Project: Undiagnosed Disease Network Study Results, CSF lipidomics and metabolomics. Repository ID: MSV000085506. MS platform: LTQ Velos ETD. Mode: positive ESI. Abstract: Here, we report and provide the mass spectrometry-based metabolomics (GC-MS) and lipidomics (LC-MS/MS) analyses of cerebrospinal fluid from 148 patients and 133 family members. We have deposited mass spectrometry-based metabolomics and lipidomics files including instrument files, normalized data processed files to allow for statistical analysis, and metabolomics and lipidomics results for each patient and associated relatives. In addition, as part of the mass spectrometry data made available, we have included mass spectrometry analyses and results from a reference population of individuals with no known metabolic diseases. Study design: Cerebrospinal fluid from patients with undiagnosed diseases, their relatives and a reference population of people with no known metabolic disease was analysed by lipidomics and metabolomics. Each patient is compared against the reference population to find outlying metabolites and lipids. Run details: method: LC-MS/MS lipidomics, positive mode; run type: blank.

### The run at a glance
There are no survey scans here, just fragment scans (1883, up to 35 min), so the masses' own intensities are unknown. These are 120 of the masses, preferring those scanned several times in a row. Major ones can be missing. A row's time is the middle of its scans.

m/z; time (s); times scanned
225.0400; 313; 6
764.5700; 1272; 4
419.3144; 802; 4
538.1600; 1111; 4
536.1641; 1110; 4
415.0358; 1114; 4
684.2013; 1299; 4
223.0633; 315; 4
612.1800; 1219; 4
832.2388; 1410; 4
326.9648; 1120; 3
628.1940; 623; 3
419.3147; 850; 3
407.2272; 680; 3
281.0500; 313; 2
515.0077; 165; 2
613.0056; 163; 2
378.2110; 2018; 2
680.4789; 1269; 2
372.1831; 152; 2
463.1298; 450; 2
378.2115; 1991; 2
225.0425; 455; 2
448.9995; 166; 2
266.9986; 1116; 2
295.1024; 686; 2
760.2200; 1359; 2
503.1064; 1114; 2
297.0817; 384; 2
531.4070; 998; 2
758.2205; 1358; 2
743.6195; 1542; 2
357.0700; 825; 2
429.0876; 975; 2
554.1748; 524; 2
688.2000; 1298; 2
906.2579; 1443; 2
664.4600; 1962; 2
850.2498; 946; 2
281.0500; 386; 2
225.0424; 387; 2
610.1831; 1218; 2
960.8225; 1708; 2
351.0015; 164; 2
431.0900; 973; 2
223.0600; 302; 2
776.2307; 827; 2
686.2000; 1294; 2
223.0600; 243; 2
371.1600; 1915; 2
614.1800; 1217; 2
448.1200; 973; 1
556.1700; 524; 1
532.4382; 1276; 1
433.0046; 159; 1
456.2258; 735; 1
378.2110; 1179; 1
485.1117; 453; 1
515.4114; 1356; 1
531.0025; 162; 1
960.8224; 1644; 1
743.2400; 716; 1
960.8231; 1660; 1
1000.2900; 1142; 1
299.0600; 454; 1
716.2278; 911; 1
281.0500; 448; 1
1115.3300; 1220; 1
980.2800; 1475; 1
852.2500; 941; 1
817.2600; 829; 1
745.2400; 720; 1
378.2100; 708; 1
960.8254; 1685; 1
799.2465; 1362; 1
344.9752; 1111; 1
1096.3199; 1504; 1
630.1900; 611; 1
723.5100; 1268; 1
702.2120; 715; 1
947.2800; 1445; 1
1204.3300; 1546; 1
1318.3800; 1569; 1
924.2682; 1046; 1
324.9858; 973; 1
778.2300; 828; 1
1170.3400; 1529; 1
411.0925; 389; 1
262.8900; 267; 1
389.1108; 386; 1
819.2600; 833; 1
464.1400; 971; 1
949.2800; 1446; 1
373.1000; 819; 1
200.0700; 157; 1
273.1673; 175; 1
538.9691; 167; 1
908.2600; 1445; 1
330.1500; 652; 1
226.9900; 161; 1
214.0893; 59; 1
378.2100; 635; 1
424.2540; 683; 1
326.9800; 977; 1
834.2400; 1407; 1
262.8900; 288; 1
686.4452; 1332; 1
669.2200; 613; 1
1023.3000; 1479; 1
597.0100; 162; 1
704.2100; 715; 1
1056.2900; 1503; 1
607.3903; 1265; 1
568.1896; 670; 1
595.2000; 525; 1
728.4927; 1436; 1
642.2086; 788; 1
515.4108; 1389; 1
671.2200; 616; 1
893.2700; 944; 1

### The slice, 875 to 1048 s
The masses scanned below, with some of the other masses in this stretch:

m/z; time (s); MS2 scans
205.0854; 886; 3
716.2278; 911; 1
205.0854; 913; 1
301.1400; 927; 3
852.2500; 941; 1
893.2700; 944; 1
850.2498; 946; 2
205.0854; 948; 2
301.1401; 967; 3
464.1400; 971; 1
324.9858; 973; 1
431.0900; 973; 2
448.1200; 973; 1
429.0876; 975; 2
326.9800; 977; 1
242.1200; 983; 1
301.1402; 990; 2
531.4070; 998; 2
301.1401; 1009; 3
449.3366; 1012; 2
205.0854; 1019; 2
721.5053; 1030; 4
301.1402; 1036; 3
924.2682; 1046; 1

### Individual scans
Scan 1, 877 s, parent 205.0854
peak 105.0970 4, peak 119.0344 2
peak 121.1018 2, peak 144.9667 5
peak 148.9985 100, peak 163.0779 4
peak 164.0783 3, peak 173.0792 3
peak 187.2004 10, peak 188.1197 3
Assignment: Composition C12H13O3+; not identified further. A better scan would help confirm this. Some main peaks are unassigned, so the spectrum may be mixed.

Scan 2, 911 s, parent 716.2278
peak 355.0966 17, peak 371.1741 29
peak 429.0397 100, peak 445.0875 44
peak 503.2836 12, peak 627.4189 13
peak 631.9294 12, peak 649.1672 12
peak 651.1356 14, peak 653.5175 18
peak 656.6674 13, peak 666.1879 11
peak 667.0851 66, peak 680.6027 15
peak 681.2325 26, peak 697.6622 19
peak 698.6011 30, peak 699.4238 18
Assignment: Likely siloxane background ion. A better scan would help confirm this.

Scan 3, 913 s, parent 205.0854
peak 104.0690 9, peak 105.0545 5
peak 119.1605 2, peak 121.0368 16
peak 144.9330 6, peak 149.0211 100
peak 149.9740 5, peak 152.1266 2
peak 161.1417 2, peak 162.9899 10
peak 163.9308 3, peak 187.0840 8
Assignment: Composition C12H13O3+; not identified further. A better scan would help confirm this. Some main peaks are unassigned, so the spectrum may be mixed.

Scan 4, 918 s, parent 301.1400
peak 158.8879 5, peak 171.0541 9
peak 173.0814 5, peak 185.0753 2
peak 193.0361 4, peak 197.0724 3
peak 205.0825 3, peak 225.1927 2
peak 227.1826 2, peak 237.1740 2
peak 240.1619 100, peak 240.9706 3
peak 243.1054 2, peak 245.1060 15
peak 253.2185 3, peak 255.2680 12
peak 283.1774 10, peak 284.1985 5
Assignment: Tentative composition C16H22NaO4+. This ion alone may not settle the call.

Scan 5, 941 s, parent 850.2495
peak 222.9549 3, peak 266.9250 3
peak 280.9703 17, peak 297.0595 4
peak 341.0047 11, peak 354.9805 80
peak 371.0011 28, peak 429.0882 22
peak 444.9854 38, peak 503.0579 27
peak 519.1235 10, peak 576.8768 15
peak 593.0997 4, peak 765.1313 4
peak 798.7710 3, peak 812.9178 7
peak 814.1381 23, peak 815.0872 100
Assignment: Likely siloxane background ion. A better scan would help confirm this.

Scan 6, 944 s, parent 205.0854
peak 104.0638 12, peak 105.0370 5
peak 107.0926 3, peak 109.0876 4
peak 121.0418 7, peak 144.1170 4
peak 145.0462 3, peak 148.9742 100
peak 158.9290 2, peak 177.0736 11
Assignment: Tentative composition C12H13O3+. A better scan would help confirm this. Some main peaks are unassigned, so the spectrum may be mixed.

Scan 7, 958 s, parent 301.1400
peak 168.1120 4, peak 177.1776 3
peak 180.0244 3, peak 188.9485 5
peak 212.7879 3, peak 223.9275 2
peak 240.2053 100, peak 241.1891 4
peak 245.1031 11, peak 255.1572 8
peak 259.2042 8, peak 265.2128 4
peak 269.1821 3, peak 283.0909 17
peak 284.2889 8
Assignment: Composition C16H22NaO4+; not identified further. This ion alone may not settle the call.

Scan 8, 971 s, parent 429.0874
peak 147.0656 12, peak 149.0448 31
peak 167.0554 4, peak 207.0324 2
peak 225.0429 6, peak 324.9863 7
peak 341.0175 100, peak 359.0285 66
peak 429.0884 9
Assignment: Likely siloxane background ion.

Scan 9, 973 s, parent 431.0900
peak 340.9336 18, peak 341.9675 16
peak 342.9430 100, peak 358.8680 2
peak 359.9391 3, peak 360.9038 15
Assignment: Likely inorganic or metal-containing ion. A better scan would help confirm this.

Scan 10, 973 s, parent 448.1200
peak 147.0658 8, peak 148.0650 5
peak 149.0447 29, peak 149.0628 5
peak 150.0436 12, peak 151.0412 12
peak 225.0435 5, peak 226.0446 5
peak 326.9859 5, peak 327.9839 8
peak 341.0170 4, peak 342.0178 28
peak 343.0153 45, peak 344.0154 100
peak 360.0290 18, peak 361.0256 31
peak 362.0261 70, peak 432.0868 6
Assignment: Ranked ion formulas (unconfirmed): C16H22N3O12+ 0.09. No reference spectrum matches.

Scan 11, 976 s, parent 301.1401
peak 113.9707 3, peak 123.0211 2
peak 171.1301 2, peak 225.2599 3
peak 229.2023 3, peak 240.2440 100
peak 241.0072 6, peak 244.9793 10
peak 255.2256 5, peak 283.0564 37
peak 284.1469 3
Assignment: Composition C16H22NaO4+; not identified further. This ion alone may not settle the call.

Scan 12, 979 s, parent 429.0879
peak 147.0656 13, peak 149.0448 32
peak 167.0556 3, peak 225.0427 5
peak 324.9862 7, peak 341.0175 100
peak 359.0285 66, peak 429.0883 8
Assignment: Likely siloxane background ion.

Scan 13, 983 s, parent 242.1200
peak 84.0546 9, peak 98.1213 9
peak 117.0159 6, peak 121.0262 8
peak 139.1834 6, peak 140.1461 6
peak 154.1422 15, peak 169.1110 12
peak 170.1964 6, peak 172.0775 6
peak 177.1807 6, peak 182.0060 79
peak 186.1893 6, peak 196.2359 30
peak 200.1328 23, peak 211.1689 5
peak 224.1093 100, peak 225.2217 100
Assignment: Mass differences fit H2O to 224.1093. Fragments with one fitting formula: 84.0546 C3H6N3+. No confident formula. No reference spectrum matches.

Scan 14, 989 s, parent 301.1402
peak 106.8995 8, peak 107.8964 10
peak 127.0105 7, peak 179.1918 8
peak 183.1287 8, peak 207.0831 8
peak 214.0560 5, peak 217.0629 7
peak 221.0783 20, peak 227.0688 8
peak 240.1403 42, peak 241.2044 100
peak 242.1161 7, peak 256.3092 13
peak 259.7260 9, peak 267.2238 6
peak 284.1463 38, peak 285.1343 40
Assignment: Composition C16H22NaO4+; not identified further. This ion alone may not settle the call.

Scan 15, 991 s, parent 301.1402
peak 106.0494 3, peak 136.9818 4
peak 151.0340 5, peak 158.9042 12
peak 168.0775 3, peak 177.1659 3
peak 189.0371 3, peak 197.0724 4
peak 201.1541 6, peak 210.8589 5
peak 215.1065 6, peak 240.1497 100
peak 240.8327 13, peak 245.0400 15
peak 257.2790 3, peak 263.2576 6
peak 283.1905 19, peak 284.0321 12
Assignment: Tentatively Butyl isobutyl phthalate, CCCCOC(=O)c1ccccc1C(=O)OCC(C)C or a related isomer (C16H22O4, [M+Na]+). This ion alone may not settle the call.
Assigned peaks:
  215.1065 C14H15O2+

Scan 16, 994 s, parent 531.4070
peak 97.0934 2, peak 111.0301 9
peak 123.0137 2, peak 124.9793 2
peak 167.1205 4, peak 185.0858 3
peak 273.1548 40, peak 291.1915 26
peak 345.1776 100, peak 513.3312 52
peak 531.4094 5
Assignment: Tentative composition C30H59O5S+. A better scan would help confirm this. Some main peaks are unassigned, so the spectrum may be mixed.

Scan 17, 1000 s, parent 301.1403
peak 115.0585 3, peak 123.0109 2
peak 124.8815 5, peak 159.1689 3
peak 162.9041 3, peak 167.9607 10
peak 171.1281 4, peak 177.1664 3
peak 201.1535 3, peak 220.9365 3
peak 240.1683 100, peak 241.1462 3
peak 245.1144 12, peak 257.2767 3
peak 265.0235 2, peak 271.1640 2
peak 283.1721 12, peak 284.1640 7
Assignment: Composition C16H22NaO4+; not identified further. This ion alone may not settle the call.

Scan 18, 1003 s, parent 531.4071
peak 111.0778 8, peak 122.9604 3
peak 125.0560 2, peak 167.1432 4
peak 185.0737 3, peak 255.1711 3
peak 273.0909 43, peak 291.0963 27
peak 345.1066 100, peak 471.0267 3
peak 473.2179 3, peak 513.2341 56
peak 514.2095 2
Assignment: Tentative composition C30H59O5S+. A better scan would help confirm this. Some main peaks are unassigned, so the spectrum may be mixed.

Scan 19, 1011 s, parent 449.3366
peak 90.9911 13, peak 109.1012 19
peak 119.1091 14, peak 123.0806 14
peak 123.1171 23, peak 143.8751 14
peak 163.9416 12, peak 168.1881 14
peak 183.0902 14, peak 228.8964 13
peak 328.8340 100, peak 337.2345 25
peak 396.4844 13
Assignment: Tentative composition C26H45N2O4+. A better scan would help confirm this.

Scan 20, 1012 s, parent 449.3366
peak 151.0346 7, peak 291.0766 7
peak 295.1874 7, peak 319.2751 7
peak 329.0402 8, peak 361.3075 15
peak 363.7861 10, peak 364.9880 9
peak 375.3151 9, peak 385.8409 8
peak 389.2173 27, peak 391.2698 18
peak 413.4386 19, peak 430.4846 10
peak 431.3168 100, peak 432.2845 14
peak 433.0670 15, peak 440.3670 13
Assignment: Tentative composition C26H45N2O4+. A better scan would help confirm this.

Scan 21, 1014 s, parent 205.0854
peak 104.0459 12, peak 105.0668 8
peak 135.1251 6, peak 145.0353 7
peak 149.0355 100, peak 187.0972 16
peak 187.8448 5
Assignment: Composition C12H13O3+; not identified further. A better scan would help confirm this. Some main peaks are unassigned, so the spectrum may be mixed.

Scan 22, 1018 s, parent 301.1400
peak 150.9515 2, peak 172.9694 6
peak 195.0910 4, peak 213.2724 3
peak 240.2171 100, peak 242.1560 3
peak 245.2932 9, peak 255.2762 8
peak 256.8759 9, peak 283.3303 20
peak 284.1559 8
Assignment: Composition C16H22NaO4+; not identified further. This ion alone may not settle the call.

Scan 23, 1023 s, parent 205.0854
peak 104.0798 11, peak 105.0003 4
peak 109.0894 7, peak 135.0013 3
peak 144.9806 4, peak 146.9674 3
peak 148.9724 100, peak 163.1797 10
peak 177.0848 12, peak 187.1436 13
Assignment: Tentative composition C12H13O3+. A better scan would help confirm this. Some main peaks are unassigned, so the spectrum may be mixed.

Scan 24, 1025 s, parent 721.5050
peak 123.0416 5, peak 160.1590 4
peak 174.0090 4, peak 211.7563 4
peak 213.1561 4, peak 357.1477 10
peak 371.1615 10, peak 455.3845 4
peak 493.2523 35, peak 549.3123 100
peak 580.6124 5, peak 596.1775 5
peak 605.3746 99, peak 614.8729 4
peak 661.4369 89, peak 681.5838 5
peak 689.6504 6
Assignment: Ranked ion formulas (unconfirmed): C42H71N2NaO4P+ 0.09. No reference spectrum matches.

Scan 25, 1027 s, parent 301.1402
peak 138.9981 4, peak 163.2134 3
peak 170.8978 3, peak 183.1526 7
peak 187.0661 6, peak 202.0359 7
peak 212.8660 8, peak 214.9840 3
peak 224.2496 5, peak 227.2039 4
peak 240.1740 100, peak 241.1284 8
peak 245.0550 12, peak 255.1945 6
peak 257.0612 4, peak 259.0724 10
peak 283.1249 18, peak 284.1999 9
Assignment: Composition C16H22NaO4+; not identified further. This ion alone may not settle the call.

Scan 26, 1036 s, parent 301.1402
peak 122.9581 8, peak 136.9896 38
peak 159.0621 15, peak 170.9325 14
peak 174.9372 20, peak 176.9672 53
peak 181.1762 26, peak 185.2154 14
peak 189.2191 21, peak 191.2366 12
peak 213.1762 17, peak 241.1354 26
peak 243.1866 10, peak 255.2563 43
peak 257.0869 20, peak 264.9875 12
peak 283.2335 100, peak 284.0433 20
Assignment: Composition C16H22NaO4+; not identified further. This ion alone may not settle the call.

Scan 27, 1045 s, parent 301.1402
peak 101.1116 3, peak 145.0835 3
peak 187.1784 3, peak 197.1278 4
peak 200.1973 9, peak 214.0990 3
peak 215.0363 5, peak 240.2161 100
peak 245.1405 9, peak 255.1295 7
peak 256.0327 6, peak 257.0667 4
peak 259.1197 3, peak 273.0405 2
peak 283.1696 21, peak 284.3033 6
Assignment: Tentative composition C16H22NaO4+. A better scan would help confirm this.

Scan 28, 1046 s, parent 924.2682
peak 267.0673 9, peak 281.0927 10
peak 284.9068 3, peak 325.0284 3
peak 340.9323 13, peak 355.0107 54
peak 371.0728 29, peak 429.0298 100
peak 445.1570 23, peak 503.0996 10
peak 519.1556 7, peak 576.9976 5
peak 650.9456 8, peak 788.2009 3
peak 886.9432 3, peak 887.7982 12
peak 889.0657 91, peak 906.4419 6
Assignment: Likely siloxane background ion. A better scan would help confirm this.

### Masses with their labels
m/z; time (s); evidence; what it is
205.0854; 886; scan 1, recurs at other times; probably C12H13O3+ (the spectrum may be mixed) (perhaps background, or a peak's tail)
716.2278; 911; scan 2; probably a siloxane background ion
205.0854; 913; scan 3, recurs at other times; probably C12H13O3+ (the spectrum may be mixed) (perhaps background, or a peak's tail)
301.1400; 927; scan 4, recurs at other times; tentatively C16H22NaO4+ (perhaps background, or a peak's tail)
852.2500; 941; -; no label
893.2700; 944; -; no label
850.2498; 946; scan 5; probably a siloxane background ion
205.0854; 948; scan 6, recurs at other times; tentatively C12H13O3+ (the spectrum may be mixed) (perhaps background, or a peak's tail)
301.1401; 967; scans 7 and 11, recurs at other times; probably C16H22NaO4+ (perhaps background, or a peak's tail)
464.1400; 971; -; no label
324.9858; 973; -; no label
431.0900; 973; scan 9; probably an inorganic or metal-containing ion
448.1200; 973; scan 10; no label
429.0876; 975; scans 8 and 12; probably a siloxane background ion
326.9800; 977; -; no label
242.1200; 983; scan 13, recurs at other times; no label (perhaps background, or a peak's tail)
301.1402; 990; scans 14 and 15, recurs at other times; tentatively Butyl isobutyl phthalate or an isomer, C16H22O4 [M+Na]+, usually a lab contaminant (perhaps background, or a peak's tail)
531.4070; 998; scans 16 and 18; tentatively C30H59O5S+ (the spectrum may be mixed)
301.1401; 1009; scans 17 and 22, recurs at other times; probably C16H22NaO4+ (perhaps background, or a peak's tail)
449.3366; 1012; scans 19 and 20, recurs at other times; tentatively C26H45N2O4+ (perhaps background, or a peak's tail)
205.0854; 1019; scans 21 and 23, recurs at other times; probably C12H13O3+ (the spectrum may be mixed) (perhaps background, or a peak's tail)
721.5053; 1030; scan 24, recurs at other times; no label (perhaps background, or a peak's tail)
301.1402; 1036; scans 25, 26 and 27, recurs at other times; probably C16H22NaO4+ (perhaps background, or a peak's tail)
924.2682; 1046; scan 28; probably a siloxane background ion